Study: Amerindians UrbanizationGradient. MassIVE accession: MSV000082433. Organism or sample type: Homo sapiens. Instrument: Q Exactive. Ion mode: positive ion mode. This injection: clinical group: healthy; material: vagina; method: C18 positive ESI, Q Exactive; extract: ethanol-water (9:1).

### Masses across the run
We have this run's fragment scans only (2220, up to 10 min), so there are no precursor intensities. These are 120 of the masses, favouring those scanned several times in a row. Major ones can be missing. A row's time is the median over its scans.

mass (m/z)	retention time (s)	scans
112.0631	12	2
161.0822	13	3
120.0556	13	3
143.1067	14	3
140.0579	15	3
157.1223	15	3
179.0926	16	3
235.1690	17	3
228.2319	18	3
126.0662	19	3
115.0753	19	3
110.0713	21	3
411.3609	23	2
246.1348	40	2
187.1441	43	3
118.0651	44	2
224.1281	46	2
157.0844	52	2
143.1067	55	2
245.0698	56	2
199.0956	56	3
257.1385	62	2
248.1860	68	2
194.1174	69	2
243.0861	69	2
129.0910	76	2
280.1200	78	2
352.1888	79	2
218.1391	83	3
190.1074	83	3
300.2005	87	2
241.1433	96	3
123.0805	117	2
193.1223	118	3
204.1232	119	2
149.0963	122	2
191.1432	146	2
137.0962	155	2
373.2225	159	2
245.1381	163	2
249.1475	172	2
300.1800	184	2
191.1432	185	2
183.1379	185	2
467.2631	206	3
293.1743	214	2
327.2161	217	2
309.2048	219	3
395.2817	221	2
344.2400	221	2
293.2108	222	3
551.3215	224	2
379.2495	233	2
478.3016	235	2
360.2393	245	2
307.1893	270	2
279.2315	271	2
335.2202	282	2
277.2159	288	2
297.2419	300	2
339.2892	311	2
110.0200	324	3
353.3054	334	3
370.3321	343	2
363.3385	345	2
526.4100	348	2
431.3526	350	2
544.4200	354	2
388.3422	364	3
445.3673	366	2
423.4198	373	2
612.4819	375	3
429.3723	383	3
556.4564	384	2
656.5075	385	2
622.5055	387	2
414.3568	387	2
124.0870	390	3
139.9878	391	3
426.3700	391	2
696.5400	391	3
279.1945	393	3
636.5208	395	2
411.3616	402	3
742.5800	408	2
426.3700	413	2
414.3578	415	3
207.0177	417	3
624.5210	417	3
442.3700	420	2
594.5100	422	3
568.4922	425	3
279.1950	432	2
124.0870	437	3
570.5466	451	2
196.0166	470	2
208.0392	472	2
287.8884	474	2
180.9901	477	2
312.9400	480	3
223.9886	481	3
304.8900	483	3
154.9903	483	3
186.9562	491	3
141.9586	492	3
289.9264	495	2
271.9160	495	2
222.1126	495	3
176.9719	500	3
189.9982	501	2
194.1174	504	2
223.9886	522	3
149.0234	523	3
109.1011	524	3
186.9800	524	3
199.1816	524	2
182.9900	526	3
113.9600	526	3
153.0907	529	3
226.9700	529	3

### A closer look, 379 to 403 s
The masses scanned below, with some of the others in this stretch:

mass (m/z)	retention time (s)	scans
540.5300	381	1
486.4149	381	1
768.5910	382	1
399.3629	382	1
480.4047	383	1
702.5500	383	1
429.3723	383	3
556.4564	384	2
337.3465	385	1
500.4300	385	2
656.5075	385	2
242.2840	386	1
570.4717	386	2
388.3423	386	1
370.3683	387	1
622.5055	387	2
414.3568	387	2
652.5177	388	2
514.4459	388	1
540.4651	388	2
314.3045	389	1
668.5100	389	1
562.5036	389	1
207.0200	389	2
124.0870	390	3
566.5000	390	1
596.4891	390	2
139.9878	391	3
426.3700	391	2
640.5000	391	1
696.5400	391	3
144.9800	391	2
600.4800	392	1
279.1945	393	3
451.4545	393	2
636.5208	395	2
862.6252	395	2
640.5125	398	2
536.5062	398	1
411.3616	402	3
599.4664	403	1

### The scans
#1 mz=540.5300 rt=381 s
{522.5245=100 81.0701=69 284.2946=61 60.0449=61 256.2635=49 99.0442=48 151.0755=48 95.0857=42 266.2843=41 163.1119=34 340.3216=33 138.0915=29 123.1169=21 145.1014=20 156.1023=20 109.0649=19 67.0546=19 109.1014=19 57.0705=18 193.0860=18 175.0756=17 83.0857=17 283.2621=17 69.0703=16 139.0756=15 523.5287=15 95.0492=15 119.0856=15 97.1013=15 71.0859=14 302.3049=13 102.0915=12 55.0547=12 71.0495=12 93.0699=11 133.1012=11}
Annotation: Fragments with one fitting formula: 163.1119 C11H15O+, 156.1023 C8H14NO2+, 145.1014 C11H13+, 138.0915 C8H12NO+, 123.1169 C9H15+, 119.0856 C9H11+, 109.1014 C8H13+, 109.0649 C7H9O+, 102.0915 C5H12NO+, 99.0442 C5H7O2+, 97.1013 C7H13+, 95.0857 C7H11+, 95.0492 C6H7O+, 93.0699 C7H9+, 83.0857 C6H11+, 81.0701 C6H9+, 71.0859 C5H11+, 71.0495 C4H7O+, 69.0703 C5H9+, 67.0546 C5H7+, 60.0449 C2H6NO+, 57.0705 C4H9+, 55.0547 C4H7+. No formula scored well. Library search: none.

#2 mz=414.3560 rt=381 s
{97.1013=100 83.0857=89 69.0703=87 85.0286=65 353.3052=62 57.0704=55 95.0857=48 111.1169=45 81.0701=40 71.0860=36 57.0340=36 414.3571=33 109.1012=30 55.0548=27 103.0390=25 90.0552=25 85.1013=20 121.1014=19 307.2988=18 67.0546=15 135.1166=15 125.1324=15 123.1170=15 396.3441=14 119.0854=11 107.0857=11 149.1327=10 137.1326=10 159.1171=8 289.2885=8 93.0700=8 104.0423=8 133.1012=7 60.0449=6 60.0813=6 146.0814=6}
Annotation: Composition C24H48NO4+; not identified further. Estimated probability 0.98.
Peak formulas, by exact mass: 414.3571 precursor; 353.3052 C22H41O3+ (C2H7NO lost); 307.2988 C21H39O+ (C3H9NO3 lost); 289.2885 C21H37+; 159.1171 C12H15+; 149.1327 C11H17+; 146.0814 C6H12NO3+; 137.1326 C10H17+; 135.1166 C10H15+; 125.1324 C9H17+; 123.1170 C9H15+; 119.0854 C9H11+; 111.1169 C8H15+; 109.1012 C8H13+; 107.0857 C8H11+; 103.0390 C4H7O3+; 97.1013 C7H13+; 95.0857 C7H11+; 93.0700 C7H9+; 90.0552 C3H8NO2+; 85.1013 C6H13+; 85.0286 C4H5O2+; 83.0857 C6H11+; 81.0701 C6H9+; 71.0860 C5H11+; 69.0703 C5H9+; 67.0546 C5H7+; 60.0813 C3H10N+; 60.0449 C2H6NO+; 57.0704 C4H9+; 57.0340 C3H5O+; 55.0548 C4H7+

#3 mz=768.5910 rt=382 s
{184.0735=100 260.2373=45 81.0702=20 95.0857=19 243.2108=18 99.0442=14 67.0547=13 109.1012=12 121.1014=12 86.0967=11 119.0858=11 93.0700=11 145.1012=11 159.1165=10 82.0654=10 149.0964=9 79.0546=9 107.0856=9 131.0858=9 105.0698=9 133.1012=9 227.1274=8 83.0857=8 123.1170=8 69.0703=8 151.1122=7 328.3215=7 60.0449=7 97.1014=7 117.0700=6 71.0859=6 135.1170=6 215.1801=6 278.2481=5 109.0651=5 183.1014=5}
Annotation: ether phosphatidylcholine; PC O-36:4; C44H82NO7P; [M+H]+.
Peak formulas, by exact mass: 328.3215 C20H42NO2+; 278.2481 C18H32NO+; 260.2373 C18H30N+; 243.2108 C18H27+; 227.1274 C12H19O4+; 215.1801 C16H23+; 184.0735 C5H15NO4P+; 183.1014 C10H15O3+; 159.1165 C12H15+; 151.1122 C10H15O+; 149.0964 C10H13O+; 145.1012 C11H13+; 135.1170 C10H15+; 131.0858 C10H11+; 123.1170 C9H15+; 119.0858 C9H11+; 117.0700 C9H9+; 109.1012 C8H13+; 109.0651 C7H9O+; 107.0856 C8H11+; 105.0698 C8H9+; 99.0442 C5H7O2+; 97.1014 C7H13+; 95.0857 C7H11+; 93.0700 C7H9+; 86.0967 C5H12N+; 83.0857 C6H11+; 82.0654 C5H8N+; 81.0702 C6H9+; 79.0546 C6H7+; 71.0859 C5H11+; 69.0703 C5H9+; 67.0547 C5H7+; 60.0449 C2H6NO+

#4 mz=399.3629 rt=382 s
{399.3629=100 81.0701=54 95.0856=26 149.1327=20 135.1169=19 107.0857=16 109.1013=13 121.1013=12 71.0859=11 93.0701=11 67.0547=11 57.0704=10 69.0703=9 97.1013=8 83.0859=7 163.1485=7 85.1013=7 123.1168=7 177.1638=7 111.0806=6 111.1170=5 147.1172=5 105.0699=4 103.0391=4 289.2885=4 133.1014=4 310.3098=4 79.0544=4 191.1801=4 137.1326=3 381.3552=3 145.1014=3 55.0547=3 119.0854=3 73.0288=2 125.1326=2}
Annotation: Composition C28H47O+; not identified further. Estimated probability 0.98.
Peak formulas, by exact mass: 399.3629 precursor; 289.2885 C21H37+ (C7H10O lost); 191.1801 C14H23+; 177.1638 C13H21+; 163.1485 C12H19+; 149.1327 C11H17+; 147.1172 C11H15+; 145.1014 C11H13+; 137.1326 C10H17+; 135.1169 C10H15+; 125.1326 C9H17+; 123.1168 C9H15+; 119.0854 C9H11+; 111.1170 C8H15+; 111.0806 C7H11O+; 109.1013 C8H13+; 107.0857 C8H11+; 105.0699 C8H9+; 97.1013 C7H13+; 95.0856 C7H11+; 93.0701 C7H9+; 85.1013 C6H13+; 83.0859 C6H11+; 81.0701 C6H9+; 79.0544 C6H7+; 71.0859 C5H11+; 69.0703 C5H9+; 67.0547 C5H7+; 57.0704 C4H9+; 55.0547 C4H7+

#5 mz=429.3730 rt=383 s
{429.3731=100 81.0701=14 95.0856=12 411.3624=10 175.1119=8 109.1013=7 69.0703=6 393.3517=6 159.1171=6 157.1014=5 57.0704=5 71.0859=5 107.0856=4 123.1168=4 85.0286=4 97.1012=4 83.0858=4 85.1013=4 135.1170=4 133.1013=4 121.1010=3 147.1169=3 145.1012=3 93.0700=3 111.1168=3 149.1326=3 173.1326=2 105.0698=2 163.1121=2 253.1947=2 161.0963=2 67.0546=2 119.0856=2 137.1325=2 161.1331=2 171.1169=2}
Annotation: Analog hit: cholestan-6-oxo-3,5-diol (LMST01010126) | CC(C)CCCC(C)C1CCC2C3CC(=O)C4(O)CC(O)CCC4(C)C3CCC12C | [M+H-H2O]+ | delta +28.0313 | +C2H4. Ion formula C29H49O2+. The scaffold is a hypothesis.
Peak formulas, by exact mass: 429.3731 precursor; 411.3624 C29H47O+ (H2O lost); 393.3517 C29H45+ (2 H2O lost); 175.1119 C12H15O+; 173.1326 C13H17+; 171.1169 C13H15+; 163.1121 C11H15O+; 161.1331 C12H17+; 159.1171 C12H15+; 157.1014 C12H13+; 149.1326 C11H17+; 147.1169 C11H15+; 145.1012 C11H13+; 137.1325 C10H17+; 135.1170 C10H15+; 123.1168 C9H15+; 119.0856 C9H11+; 111.1168 C8H15+; 109.1013 C8H13+; 107.0856 C8H11+; 105.0698 C8H9+; 97.1012 C7H13+; 95.0856 C7H11+; 93.0700 C7H9+; 85.1013 C6H13+; 83.0858 C6H11+; 81.0701 C6H9+; 71.0859 C5H11+; 69.0703 C5H9+; 67.0546 C5H7+; 57.0704 C4H9+

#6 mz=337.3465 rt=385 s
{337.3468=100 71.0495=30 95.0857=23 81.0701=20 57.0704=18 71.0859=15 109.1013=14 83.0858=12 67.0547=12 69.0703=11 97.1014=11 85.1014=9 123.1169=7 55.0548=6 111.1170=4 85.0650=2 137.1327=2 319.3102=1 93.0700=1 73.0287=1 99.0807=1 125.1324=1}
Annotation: Composition C23H45O+; not identified further. Estimated probability 0.94.
Candidates for C23H46O2 [M+H-H2O]+, with the chance of each: 6-Hydroxy-4-tricosanone, CCCCCCCCCCCCCCCCCC(O)CC(=O)CCC 11%; CCCCCCCCCCCCCCCCCCCC(=O)CCCO (in silico) 4%; none of these 85%
Peak formulas, by exact mass: 337.3468 precursor; 137.1327 C10H17+; 123.1169 C9H15+; 111.1170 C8H15+; 109.1013 C8H13+; 97.1014 C7H13+; 95.0857 C7H11+; 93.0700 C7H9+; 85.1014 C6H13+; 85.0650 C5H9O+; 83.0858 C6H11+; 81.0701 C6H9+; 71.0859 C5H11+; 71.0495 C4H7O+; 69.0703 C5H9+; 67.0547 C5H7+; 57.0704 C4H9+; 55.0548 C4H7+

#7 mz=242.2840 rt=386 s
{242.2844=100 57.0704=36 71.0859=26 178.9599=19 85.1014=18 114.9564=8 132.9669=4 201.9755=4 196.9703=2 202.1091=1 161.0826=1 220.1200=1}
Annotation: Composition C16H36N+; not identified further. Estimated probability 1.00. Likely class: Organonitrogen compounds.
Peak formulas, by exact mass: 242.2844 precursor; 85.1014 C6H13+ (C10H23N lost); 71.0859 C5H11+ (C11H25N lost); 57.0704 C4H9+ (C12H27N lost)

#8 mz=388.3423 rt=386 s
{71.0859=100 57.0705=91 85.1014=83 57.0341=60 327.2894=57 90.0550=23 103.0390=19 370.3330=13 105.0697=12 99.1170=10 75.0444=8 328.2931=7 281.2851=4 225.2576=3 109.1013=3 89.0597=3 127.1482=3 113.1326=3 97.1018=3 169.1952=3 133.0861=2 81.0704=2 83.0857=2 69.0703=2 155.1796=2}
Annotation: C22H46NO4+; most likely C22H45NO4 as [M+H]+. No structure assigned. Estimated probability 0.94.
Peak formulas, by exact mass: 370.3330 C22H44NO3+ (H2O lost); 327.2894 C20H39O3+ (C2H7NO lost); 105.0697 C8H9+; 103.0390 C4H7O3+; 99.1170 C7H15+; 90.0550 C3H8NO2+; 85.1014 C6H13+; 75.0444 C3H7O2+; 71.0859 C5H11+; 57.0705 C4H9+; 57.0341 C3H5O+

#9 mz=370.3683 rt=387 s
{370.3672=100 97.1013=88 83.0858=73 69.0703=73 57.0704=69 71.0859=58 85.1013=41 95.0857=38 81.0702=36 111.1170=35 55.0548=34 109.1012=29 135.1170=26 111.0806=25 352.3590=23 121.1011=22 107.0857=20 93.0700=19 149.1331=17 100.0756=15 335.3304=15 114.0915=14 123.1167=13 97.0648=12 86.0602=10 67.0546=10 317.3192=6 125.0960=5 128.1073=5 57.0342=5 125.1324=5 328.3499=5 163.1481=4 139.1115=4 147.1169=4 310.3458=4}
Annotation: Composition C23H48NO2+; not identified further. Estimated probability 0.96. Likely class: Fatty Acyls.
Peak formulas, by exact mass: 370.3672 precursor; 352.3590 C23H46NO+ (H2O lost); 335.3304 C23H43O+ (H2O + NH3 lost); 317.3192 C23H41+ (2 H2O + NH3 lost); 310.3458 C21H44N+ (C2H4O2 lost); 163.1481 C12H19+; 149.1331 C11H17+; 147.1169 C11H15+; 139.1115 C9H15O+; 135.1170 C10H15+; 128.1073 C7H14NO+; 125.1324 C9H17+; 123.1167 C9H15+; 114.0915 C6H12NO+; 111.1170 C8H15+; 111.0806 C7H11O+; 109.1012 C8H13+; 107.0857 C8H11+; 100.0756 C5H10NO+; 97.1013 C7H13+; 97.0648 C6H9O+; 95.0857 C7H11+; 93.0700 C7H9+; 86.0602 C4H8NO+; 85.1013 C6H13+; 83.0858 C6H11+; 81.0702 C6H9+; 71.0859 C5H11+; 69.0703 C5H9+; 67.0546 C5H7+; 57.0704 C4H9+; 57.0342 C3H5O+; 55.0548 C4H7+

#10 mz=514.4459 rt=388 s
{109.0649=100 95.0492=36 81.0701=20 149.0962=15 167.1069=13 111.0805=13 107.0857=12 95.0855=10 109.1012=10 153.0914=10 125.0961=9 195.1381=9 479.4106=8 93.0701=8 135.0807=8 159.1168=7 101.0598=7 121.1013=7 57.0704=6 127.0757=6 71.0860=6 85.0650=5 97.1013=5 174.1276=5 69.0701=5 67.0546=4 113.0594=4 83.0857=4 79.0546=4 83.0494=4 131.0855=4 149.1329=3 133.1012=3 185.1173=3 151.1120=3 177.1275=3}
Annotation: Formula C30H56O5 ([M+NH4]+), rings plus double bonds: 3. No structure assigned.
Peak formulas, by exact mass: 479.4106 C30H55O4+ (H2O + NH3 lost); 195.1381 C12H19O2+; 174.1276 C12H16N+; 167.1069 C10H15O2+; 159.1168 C12H15+; 153.0914 C9H13O2+; 149.0962 C10H13O+; 135.0807 C9H11O+; 127.0757 C7H11O2+; 113.0594 C6H9O2+; 111.0805 C7H11O+; 109.1012 C8H13+; 109.0649 C7H9O+; 107.0857 C8H11+; 101.0598 C5H9O2+; 97.1013 C7H13+; 95.0855 C7H11+; 95.0492 C6H7O+; 93.0701 C7H9+; 85.0650 C5H9O+; 83.0857 C6H11+; 81.0701 C6H9+; 71.0860 C5H11+; 69.0701 C5H9+; 67.0546 C5H7+; 57.0704 C4H9+

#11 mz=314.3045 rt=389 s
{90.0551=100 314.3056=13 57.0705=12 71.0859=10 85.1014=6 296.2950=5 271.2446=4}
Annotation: C19H40NO2+; most likely C19H39NO2 as [M+H]+. No structure assigned. Estimated probability 0.70.
Peak formulas, by exact mass: 314.3056 precursor; 296.2950 C19H38NO+ (H2O lost); 90.0551 C3H8NO2+; 85.1014 C6H13+; 71.0859 C5H11+; 57.0705 C4H9+

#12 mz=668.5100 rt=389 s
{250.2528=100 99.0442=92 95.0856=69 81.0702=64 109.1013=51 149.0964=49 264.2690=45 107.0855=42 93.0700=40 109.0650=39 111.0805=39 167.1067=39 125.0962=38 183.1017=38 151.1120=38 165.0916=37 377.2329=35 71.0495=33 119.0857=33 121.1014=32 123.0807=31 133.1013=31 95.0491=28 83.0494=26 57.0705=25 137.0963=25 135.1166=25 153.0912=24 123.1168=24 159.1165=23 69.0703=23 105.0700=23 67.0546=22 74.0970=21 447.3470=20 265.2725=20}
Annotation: Level 3: HexCer 32:3;O2 | C38H69NO8 | [M+H]+.
Peak formulas, by exact mass: 447.3470 C28H47O4+; 264.2690 C18H34N+; 250.2528 C17H32N+; 183.1017 C10H15O3+; 167.1067 C10H15O2+; 165.0916 C10H13O2+; 159.1165 C12H15+; 153.0912 C9H13O2+; 151.1120 C10H15O+; 149.0964 C10H13O+; 137.0963 C9H13O+; 135.1166 C10H15+; 123.1168 C9H15+; 119.0857 C9H11+; 111.0805 C7H11O+; 109.1013 C8H13+; 109.0650 C7H9O+; 107.0855 C8H11+; 105.0700 C8H9+; 99.0442 C5H7O2+; 95.0856 C7H11+; 95.0491 C6H7O+; 93.0700 C7H9+; 83.0494 C5H7O+; 81.0702 C6H9+; 74.0970 C4H12N+; 71.0495 C4H7O+; 69.0703 C5H9+; 67.0546 C5H7+; 57.0705 C4H9+

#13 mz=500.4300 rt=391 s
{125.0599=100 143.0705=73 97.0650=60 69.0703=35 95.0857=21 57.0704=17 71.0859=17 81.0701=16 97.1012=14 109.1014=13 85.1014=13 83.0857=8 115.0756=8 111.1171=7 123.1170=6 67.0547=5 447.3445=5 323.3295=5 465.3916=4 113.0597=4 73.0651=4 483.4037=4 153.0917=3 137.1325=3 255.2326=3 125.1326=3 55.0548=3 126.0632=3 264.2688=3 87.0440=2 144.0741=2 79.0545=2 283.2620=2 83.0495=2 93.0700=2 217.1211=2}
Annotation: Level 4: C29H54O5 | [M+NH4]+.
Peak formulas, by exact mass: 143.0705 C7H11O3+; 125.0599 C7H9O2+; 123.1170 C9H15+; 115.0756 C6H11O2+; 111.1171 C8H15+; 109.1014 C8H13+; 97.1012 C7H13+; 97.0650 C6H9O+; 95.0857 C7H11+; 85.1014 C6H13+; 83.0857 C6H11+; 81.0701 C6H9+; 71.0859 C5H11+; 69.0703 C5H9+; 67.0547 C5H7+; 57.0704 C4H9+

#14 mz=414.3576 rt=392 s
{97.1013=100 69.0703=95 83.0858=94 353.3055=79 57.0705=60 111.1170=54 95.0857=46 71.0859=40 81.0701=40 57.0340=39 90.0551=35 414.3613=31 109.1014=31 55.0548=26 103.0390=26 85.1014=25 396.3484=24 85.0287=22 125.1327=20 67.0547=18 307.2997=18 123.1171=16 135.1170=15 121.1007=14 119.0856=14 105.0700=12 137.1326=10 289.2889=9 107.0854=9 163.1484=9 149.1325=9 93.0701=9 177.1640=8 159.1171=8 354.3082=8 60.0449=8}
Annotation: Composition C24H48NO4+; not identified further. Estimated probability 0.98.
Peak formulas, by exact mass: 414.3613 precursor; 396.3484 C24H46NO3+ (H2O lost); 353.3055 C22H41O3+ (C2H7NO lost); 307.2997 C21H39O+ (C3H9NO3 lost); 289.2889 C21H37+; 177.1640 C13H21+; 163.1484 C12H19+; 159.1171 C12H15+; 149.1325 C11H17+; 137.1326 C10H17+; 135.1170 C10H15+; 125.1327 C9H17+; 123.1171 C9H15+; 119.0856 C9H11+; 111.1170 C8H15+; 109.1014 C8H13+; 107.0854 C8H11+; 105.0700 C8H9+; 103.0390 C4H7O3+; 97.1013 C7H13+; 95.0857 C7H11+; 93.0701 C7H9+; 90.0551 C3H8NO2+; 85.1014 C6H13+; 85.0287 C4H5O2+; 83.0858 C6H11+; 81.0701 C6H9+; 71.0859 C5H11+; 69.0703 C5H9+; 67.0547 C5H7+; 60.0449 C2H6NO+; 57.0705 C4H9+; 57.0340 C3H5O+; 55.0548 C4H7+

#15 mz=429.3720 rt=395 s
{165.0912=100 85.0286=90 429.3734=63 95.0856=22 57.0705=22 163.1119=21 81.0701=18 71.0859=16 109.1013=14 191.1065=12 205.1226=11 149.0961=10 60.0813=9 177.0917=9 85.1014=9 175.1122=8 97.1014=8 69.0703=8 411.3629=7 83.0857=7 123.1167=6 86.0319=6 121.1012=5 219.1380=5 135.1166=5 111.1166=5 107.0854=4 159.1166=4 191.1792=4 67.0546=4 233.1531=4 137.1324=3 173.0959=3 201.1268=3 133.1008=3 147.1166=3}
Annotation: Ion formula probably C29H49O2+. This scan alone may not settle the call. Estimated probability 0.88.
Peak formulas, by exact mass: 429.3734 precursor; 411.3629 C29H47O+ (H2O lost); 219.1380 C14H19O2+; 205.1226 C13H17O2+; 191.1065 C12H15O2+; 177.0917 C11H13O2+; 175.1122 C12H15O+; 165.0912 C10H13O2+; 163.1119 C11H15O+; 159.1166 C12H15+; 149.0961 C10H13O+; 135.1166 C10H15+; 123.1167 C9H15+; 111.1166 C8H15+; 109.1013 C8H13+; 107.0854 C8H11+; 97.1014 C7H13+; 95.0856 C7H11+; 85.1014 C6H13+; 85.0286 C4H5O2+; 83.0857 C6H11+; 81.0701 C6H9+; 71.0859 C5H11+; 69.0703 C5H9+; 57.0705 C4H9+

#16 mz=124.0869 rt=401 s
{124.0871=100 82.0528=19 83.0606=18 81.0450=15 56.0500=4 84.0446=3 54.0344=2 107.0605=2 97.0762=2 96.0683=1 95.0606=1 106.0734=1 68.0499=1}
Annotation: Composition C6H10N3+; not identified further. Estimated probability 1.00.
Peak formulas, by exact mass: 124.0871 precursor; 107.0605 C6H7N2+ (NH3 lost); 97.0762 C5H9N2+ (HCN lost); 95.0606 C5H7N2+ (CH3N lost); 83.0606 C4H7N2+ (C2H3N lost); 81.0450 C4H5N2+ (C2H5N lost); 68.0499 C4H6N+ (C2H4N2 lost); 56.0500 C3H6N+ (C3H4N2 lost); 54.0344 C3H4N+ (C3H6N2 lost)

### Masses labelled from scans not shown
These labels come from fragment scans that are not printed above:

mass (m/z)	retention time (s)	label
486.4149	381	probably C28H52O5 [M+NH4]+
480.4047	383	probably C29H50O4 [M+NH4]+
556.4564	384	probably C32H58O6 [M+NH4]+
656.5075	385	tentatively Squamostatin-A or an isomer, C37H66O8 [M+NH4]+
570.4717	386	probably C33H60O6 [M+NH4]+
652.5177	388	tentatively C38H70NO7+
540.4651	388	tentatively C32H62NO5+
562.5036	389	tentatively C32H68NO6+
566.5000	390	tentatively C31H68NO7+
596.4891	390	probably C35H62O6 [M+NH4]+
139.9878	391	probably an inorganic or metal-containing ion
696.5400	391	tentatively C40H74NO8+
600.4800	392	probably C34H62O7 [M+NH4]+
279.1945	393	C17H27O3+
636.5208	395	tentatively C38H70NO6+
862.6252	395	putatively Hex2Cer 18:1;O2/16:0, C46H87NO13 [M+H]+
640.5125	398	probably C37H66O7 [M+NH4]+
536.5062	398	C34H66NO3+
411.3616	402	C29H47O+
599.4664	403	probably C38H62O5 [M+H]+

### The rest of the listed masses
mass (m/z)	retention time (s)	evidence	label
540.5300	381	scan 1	no label
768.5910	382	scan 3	PC O-36:4, C44H82NO7P [M+H]+
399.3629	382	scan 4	C28H47O+
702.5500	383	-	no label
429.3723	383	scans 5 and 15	C29H49O2+
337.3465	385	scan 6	C23H45O+
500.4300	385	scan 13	probably C29H54O5 [M+NH4]+
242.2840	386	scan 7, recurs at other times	C16H36N+ (perhaps background, or a peak's tail)
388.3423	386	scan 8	probably C22H45NO4 [M+H]+
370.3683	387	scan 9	C23H48NO2+
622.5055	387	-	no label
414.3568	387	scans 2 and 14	C24H48NO4+
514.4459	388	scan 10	probably C30H56O5 [M+NH4]+
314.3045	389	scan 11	probably C19H39NO2 [M+H]+
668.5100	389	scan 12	HexCer 32:3;O2, C38H69NO8 [M+H]+
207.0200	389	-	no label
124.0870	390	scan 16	C6H10N3+
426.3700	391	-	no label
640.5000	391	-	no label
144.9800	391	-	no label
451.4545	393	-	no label